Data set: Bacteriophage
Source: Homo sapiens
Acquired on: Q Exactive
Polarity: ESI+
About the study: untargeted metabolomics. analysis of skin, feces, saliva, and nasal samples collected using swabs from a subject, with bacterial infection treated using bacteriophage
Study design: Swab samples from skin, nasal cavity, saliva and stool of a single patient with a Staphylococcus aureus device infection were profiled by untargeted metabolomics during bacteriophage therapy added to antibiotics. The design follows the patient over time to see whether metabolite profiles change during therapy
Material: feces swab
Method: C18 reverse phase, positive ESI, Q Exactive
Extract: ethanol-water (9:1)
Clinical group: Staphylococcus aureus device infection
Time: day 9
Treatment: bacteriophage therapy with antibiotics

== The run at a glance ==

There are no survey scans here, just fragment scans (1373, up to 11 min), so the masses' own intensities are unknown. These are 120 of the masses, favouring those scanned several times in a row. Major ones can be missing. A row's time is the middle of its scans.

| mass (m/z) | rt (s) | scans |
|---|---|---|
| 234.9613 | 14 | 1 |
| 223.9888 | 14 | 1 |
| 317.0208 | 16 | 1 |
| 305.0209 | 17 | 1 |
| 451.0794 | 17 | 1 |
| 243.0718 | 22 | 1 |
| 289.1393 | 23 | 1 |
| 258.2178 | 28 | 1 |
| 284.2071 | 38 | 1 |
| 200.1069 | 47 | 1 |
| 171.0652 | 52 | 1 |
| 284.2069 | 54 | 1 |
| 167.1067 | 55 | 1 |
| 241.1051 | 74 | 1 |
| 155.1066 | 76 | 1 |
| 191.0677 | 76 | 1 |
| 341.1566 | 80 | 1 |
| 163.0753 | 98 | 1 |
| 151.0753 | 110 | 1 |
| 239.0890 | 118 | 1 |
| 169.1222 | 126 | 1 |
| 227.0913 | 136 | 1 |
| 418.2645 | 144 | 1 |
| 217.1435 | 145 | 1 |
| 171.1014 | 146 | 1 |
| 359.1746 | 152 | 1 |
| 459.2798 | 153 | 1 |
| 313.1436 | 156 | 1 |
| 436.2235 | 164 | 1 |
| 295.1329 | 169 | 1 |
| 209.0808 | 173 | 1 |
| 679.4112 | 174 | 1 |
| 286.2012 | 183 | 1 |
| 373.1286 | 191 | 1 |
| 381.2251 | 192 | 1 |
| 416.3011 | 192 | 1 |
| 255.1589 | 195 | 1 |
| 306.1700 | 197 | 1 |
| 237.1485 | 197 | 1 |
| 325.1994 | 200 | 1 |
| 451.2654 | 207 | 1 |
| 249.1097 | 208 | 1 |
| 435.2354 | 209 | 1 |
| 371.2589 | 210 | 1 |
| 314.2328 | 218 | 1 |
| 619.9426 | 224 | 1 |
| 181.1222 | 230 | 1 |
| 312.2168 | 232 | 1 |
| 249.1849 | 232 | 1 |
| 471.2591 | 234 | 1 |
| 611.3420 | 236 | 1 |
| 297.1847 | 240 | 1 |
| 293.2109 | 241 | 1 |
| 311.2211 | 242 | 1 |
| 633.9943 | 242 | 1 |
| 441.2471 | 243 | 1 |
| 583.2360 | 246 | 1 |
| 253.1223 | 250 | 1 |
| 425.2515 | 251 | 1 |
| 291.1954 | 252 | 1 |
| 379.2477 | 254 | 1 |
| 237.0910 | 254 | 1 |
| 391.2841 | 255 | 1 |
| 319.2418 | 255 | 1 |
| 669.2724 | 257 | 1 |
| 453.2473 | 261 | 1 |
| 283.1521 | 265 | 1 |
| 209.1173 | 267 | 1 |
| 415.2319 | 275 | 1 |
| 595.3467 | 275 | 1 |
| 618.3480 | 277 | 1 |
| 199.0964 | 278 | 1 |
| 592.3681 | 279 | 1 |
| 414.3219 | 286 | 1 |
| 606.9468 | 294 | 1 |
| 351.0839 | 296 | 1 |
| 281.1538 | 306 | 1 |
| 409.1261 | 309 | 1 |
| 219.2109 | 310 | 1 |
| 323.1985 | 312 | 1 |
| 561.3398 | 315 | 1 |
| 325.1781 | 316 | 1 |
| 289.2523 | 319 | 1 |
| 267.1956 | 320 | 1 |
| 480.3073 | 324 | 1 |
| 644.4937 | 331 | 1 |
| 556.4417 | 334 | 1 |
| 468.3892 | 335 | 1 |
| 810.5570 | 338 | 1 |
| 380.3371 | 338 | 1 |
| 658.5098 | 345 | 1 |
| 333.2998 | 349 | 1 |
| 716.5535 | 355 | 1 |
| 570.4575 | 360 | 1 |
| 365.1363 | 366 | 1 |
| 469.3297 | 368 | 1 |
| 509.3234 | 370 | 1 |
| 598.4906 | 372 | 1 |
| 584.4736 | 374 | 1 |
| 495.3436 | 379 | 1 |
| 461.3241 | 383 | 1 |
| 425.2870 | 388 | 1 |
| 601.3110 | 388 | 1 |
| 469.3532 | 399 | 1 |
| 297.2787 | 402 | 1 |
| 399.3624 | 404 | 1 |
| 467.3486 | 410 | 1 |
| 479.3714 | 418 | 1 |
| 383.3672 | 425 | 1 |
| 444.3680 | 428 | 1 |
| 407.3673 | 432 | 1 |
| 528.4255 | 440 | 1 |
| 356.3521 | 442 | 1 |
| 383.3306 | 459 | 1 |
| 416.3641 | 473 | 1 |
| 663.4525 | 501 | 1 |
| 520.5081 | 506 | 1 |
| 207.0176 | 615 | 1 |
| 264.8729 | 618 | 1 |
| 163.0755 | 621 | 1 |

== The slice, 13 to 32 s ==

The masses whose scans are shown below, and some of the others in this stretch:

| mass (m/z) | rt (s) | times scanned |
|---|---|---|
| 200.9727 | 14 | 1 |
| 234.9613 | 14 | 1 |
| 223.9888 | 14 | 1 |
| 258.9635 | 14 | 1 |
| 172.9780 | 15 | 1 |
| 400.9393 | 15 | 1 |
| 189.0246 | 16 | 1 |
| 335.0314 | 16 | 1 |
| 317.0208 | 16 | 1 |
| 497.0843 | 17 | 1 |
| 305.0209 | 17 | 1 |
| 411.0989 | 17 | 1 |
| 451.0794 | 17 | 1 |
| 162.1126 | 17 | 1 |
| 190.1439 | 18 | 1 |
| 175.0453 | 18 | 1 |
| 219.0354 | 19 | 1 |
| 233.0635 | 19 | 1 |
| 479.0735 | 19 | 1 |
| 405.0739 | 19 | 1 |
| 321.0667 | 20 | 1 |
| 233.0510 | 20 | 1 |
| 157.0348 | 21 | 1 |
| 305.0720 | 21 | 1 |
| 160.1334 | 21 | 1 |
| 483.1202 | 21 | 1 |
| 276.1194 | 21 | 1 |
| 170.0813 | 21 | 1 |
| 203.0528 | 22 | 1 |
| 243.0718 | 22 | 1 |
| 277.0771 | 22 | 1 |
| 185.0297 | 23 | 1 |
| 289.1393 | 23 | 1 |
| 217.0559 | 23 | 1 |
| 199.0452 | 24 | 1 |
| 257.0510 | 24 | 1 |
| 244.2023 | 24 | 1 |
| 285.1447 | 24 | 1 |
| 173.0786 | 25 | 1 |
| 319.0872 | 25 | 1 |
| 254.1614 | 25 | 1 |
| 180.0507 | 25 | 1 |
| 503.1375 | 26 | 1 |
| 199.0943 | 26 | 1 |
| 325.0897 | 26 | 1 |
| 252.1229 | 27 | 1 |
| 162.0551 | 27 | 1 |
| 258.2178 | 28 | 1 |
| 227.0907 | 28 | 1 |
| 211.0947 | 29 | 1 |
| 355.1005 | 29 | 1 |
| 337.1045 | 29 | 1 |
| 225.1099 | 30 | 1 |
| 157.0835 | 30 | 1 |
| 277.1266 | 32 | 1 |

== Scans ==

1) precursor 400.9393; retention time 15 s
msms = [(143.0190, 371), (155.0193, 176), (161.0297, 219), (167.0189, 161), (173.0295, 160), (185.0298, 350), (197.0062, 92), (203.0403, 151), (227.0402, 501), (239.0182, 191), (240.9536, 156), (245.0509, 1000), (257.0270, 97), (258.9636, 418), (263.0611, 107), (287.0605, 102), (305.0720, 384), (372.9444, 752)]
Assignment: Likely inorganic or metal-containing ion. This scan alone may not settle the call.

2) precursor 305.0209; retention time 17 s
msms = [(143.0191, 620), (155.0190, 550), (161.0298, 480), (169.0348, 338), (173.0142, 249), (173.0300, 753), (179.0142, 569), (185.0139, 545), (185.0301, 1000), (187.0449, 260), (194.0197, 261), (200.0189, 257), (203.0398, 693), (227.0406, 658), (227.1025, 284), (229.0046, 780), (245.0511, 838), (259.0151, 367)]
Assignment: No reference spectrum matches. No formula scored well. Neutral losses: CH2O2 to 259.0151.

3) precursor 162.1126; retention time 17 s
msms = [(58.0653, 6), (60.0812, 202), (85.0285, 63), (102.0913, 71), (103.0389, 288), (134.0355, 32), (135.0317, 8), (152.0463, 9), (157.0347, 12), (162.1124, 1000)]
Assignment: Assigned product ions: 103.0389 C4H7O3+, 102.0913 C5H12NO+, 85.0285 C4H5O2+, 60.0812 C3H10N+. The ion is C7H16NO3+.

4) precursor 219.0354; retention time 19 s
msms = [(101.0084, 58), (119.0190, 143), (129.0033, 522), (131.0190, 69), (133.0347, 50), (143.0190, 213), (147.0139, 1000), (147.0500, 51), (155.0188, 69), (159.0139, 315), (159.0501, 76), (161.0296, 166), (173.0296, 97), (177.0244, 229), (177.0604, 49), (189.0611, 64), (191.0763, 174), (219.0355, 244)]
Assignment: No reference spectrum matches. No formula scored well. Neutral losses: C2H2O to 177.0244, C2H4O2 to 159.0139.

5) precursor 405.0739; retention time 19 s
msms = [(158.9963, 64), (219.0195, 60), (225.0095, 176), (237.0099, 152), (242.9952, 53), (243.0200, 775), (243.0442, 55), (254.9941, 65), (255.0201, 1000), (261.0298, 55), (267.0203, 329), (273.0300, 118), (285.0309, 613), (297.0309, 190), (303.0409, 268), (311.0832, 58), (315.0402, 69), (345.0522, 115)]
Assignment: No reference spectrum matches. No formula scored well. Neutral losses: C2H4O2 to 345.0522, C6H12O6 to 225.0095.

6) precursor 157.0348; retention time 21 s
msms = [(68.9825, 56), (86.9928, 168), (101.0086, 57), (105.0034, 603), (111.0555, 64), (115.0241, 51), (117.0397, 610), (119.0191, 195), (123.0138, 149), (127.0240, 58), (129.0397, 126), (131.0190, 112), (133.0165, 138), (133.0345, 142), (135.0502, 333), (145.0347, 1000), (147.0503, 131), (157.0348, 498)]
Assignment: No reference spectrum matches. No formula scored well. Neutral losses: CO to 129.0397.

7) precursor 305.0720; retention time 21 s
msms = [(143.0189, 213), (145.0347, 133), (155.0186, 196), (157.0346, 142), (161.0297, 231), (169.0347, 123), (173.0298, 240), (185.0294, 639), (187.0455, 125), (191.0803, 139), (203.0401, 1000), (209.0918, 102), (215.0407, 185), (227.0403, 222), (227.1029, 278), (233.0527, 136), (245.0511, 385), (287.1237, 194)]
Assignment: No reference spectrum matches. Tentative formulas, best first: C11H18N2O4PS+ 0.11. Neutral losses: C2H4O2 to 245.0511, C5H8O4 to 173.0298, C6H10O5 to 143.0189.

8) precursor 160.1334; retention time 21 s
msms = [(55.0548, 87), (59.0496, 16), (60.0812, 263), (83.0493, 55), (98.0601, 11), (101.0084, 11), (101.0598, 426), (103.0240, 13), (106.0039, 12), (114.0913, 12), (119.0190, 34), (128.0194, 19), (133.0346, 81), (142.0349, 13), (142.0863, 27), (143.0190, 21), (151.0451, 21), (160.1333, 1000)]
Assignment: Fragments: 101.0598 C5H9O2+, 60.0812 C3H10N+, 55.0548 C4H7+. The ion is C8H18NO2+.

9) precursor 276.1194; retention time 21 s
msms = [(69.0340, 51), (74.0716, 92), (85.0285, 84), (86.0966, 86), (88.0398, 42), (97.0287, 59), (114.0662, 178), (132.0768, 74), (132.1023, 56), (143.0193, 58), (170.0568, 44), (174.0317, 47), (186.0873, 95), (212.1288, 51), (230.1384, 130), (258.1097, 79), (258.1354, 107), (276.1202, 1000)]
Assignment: Tentative composition C10H18N3O6+. This scan alone may not settle the call.

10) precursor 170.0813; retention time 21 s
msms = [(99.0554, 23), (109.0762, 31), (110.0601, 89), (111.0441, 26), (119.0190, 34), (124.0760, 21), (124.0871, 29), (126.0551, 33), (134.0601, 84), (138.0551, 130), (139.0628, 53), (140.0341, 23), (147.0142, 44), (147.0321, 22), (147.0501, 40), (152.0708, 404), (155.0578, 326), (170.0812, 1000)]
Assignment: Fragment formulas: 152.0708 C8H10NO2+, 138.0551 C7H8NO2+, 110.0601 C6H8NO+. Likely formula C8H11NO3 ([M+H]+, ion C8H12NO3+).

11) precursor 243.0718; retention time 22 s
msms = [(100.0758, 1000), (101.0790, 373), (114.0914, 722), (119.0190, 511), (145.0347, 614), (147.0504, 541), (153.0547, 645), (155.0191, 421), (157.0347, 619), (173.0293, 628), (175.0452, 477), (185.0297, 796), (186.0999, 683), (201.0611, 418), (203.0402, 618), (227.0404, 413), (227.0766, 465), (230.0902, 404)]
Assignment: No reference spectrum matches. No formula scored well. Neutral losses: C2H2O to 201.0611.

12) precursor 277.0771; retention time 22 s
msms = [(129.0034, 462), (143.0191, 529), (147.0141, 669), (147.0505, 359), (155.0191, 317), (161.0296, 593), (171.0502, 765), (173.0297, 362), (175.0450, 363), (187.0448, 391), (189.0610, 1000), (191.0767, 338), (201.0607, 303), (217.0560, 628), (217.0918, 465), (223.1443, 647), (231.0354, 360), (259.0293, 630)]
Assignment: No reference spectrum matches. No formula scored well. Neutral losses: C2H6O to 231.0354, C2H4O2 to 217.0560, C3H2O3 to 191.0767.

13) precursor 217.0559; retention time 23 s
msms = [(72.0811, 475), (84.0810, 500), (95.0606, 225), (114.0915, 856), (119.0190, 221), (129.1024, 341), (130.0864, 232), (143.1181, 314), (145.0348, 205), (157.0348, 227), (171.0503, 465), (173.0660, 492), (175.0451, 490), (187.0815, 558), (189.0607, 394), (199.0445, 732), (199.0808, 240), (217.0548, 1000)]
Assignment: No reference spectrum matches. No formula scored well. Neutral losses: H2O to 199.0445, C2H2O to 175.0451, CO2 to 173.0660, CH2O2 to 171.0503.

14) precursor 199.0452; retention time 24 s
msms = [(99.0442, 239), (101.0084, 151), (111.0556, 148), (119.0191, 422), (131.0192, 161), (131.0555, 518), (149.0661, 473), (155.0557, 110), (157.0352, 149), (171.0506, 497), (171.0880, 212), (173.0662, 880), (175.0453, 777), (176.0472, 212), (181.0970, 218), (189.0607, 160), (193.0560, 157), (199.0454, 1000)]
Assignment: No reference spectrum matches. No formula scored well. Neutral losses: CO to 171.0506, C2H2O to 157.0352, CO2 to 155.0557.

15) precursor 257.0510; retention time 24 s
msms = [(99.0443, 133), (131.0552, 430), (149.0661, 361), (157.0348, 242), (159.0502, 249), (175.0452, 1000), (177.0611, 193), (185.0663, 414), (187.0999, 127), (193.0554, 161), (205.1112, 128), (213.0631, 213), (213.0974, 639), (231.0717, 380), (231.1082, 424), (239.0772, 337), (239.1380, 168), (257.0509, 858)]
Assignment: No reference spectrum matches. No formula scored well.

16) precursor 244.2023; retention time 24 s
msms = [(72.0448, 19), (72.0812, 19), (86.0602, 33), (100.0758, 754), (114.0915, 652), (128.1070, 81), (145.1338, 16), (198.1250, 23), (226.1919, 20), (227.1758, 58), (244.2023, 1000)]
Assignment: Fragments: 128.1070 C7H14NO+, 114.0915 C6H12NO+, 100.0758 C5H10NO+. The ion is C12H26N3O2+.

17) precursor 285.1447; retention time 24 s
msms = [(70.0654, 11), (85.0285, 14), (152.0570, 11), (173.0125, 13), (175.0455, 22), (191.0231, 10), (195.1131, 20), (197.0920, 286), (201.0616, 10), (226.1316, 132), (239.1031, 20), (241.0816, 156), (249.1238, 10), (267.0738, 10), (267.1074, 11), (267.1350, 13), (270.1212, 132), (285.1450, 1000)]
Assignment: Losses: C4H8O2 (C4H8O2) to 197.0920. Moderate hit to Palythene, CC=CNC1=C(OC)C(=NCC(=O)O)CC(O)(CO)C1; C13H20N2O5 as [M+H]+. The formula is firmer than the structure. Could also be CCC=NC1=C(OC)C(=NCC(=O)O)CC(O)(CO)C1.

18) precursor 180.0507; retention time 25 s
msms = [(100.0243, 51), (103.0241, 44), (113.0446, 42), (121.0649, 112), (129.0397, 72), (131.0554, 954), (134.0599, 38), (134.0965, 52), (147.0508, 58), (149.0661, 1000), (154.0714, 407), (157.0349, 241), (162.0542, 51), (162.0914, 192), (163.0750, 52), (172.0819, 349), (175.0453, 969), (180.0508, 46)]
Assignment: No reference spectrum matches. No formula scored well.

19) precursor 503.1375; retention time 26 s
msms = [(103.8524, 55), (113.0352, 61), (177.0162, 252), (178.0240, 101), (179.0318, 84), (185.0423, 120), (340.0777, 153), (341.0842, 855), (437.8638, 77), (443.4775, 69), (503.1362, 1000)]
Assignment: Fragment formulas: 341.0842 C13H18NaO9+, 185.0423 C6H10NaO5+, 179.0318 C7H8NaO4+, 177.0162 C7H6NaO4+. Likely formula C19H28O14 ([M+Na]+, ion C19H28NaO14+). Class: Organooxygen compounds.
Candidates for C19H28O14 [M+Na]+, with the chance of each: COc1cc(O)cc(OC2OC(CO)C(O)C(O)C2O)c1OC1OC(CO)C(O)C(O)C1O (in silico), p=0.11; COc1c(OC2OC(CO)C(O)C(O)C2O)ccc(OC2OC(CO)C(O)C(O)C2O)c1O (in silico), p=0.04; COc1cc(OC2OC(CO)C(O)C(O)C2O)cc(O)c1OC1OC(CO)C(O)C(O)C1O (in silico), p=0.04; something else, p=0.81

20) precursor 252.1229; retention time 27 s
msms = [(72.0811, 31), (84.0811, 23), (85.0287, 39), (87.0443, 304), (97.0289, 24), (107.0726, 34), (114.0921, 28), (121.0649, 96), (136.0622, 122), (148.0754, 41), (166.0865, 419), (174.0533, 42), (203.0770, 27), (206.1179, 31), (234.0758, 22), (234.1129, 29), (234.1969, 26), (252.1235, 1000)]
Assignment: The ion is C13H18NO4+. This scan alone may not settle the call.

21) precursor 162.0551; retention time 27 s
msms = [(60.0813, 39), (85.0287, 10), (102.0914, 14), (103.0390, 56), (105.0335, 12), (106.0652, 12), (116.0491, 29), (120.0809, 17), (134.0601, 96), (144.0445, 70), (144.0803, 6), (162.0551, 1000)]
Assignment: Fragment formulas: 144.0445 C9H6NO+, 134.0601 C8H8NO+, 116.0491 C8H6N+, 106.0652 C7H8N+. Tentative composition C9H8NO2+.

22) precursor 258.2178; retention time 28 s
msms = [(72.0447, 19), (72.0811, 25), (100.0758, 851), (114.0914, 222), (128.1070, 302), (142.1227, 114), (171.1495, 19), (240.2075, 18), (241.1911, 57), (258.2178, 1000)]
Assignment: Peaks explained: 142.1227 C8H16NO+, 128.1070 C7H14NO+, 114.0914 C6H12NO+, 100.0758 C5H10NO+. Likely formula C13H27N3O2 ([M+H]+, ion C13H28N3O2+).
Candidates for C13H27N3O2 [M+H]+, with the chance of each: CCCC(=O)NCCCCNCCCNC(C)=O (in silico), p=0.12; CCCC(=O)NCCCNCCCCNC(C)=O (in silico), p=0.07; something else, p=0.81

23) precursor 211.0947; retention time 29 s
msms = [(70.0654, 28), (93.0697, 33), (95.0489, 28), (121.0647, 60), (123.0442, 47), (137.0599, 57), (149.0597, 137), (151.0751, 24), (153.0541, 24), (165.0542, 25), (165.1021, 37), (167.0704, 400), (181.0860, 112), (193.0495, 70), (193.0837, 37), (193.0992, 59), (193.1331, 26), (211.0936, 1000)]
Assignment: Tentative composition C9H16NaO4+. This scan alone may not settle the call.

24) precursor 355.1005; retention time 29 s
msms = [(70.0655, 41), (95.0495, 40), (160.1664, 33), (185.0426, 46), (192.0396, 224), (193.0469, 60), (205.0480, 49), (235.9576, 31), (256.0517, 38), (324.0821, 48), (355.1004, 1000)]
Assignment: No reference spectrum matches. No formula scored well. Neutral losses: C6H10O5 to 193.0469. Small ions: 95.0495 C6H7O+, 70.0655 C4H8N+.

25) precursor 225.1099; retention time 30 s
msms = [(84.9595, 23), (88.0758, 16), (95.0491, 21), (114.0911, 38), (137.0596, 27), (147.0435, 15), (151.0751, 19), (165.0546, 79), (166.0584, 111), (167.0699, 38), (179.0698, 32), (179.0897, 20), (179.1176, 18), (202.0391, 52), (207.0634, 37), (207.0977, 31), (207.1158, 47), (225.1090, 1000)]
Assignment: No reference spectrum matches. No formula scored well. Small ions: 114.0911 C6H12NO+, 88.0758 C4H10NO+.

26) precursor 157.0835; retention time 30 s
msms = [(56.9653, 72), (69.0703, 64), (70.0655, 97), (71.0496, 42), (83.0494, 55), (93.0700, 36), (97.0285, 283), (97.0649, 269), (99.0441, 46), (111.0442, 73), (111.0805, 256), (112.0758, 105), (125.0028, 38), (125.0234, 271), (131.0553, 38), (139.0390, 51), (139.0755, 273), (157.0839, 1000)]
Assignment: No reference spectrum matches. No formula scored well. Small ions: 112.0758 C6H10NO+, 111.0442 C6H7O2+, 99.0441 C5H7O2+, 97.0285 C5H5O2+, 83.0494 C5H7O+.

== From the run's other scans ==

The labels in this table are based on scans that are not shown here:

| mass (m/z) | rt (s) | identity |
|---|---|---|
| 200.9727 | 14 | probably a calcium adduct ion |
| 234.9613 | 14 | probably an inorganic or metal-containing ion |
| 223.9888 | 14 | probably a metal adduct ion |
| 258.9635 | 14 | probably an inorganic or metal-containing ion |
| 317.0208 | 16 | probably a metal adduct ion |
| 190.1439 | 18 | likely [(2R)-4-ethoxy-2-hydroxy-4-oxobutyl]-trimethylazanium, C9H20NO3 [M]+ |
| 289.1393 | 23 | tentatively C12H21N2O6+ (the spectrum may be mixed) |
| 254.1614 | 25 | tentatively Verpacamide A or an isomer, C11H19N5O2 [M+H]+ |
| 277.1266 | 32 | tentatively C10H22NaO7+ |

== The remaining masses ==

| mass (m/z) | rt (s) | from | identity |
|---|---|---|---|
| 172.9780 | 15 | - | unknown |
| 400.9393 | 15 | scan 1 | probably an inorganic or metal-containing ion |
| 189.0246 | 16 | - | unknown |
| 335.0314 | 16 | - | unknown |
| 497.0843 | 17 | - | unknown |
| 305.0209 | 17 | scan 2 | unknown |
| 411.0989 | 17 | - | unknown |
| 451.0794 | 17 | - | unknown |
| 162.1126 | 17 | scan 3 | C7H16NO3+ |
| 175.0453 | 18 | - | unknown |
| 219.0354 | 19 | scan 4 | unknown |
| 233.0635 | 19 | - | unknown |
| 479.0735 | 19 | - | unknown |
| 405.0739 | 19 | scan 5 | unknown |
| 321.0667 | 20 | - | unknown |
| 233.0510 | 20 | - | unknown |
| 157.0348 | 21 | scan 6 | unknown |
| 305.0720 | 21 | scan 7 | unknown |
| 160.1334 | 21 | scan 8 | C8H18NO2+ |
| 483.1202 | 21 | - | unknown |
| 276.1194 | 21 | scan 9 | tentatively C10H18N3O6+ |
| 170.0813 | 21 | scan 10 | probably C8H11NO3 [M+H]+ |
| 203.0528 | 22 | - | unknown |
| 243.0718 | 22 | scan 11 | unknown |
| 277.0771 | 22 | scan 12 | unknown |
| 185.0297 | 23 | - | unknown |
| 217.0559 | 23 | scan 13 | unknown |
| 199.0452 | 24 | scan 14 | unknown |
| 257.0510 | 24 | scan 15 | unknown |
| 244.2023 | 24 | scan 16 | C12H26N3O2+ |
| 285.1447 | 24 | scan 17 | tentatively Palythene or an isomer, C13H20N2O5 [M+H]+ |
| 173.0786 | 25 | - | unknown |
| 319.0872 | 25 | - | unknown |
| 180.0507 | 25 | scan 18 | unknown |
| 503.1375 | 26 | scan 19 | probably C19H28O14 [M+Na]+ |
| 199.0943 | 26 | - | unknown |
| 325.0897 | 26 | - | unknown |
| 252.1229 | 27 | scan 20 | probably C13H18NO4+ |
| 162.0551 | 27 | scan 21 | tentatively C9H8NO2+ |
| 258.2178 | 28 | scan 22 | probably C13H27N3O2 [M+H]+ |
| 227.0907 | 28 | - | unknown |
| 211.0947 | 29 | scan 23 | tentatively C9H16NaO4+ |
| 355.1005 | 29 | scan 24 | unknown |
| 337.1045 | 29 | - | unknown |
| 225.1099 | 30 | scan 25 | unknown |
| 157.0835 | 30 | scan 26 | unknown |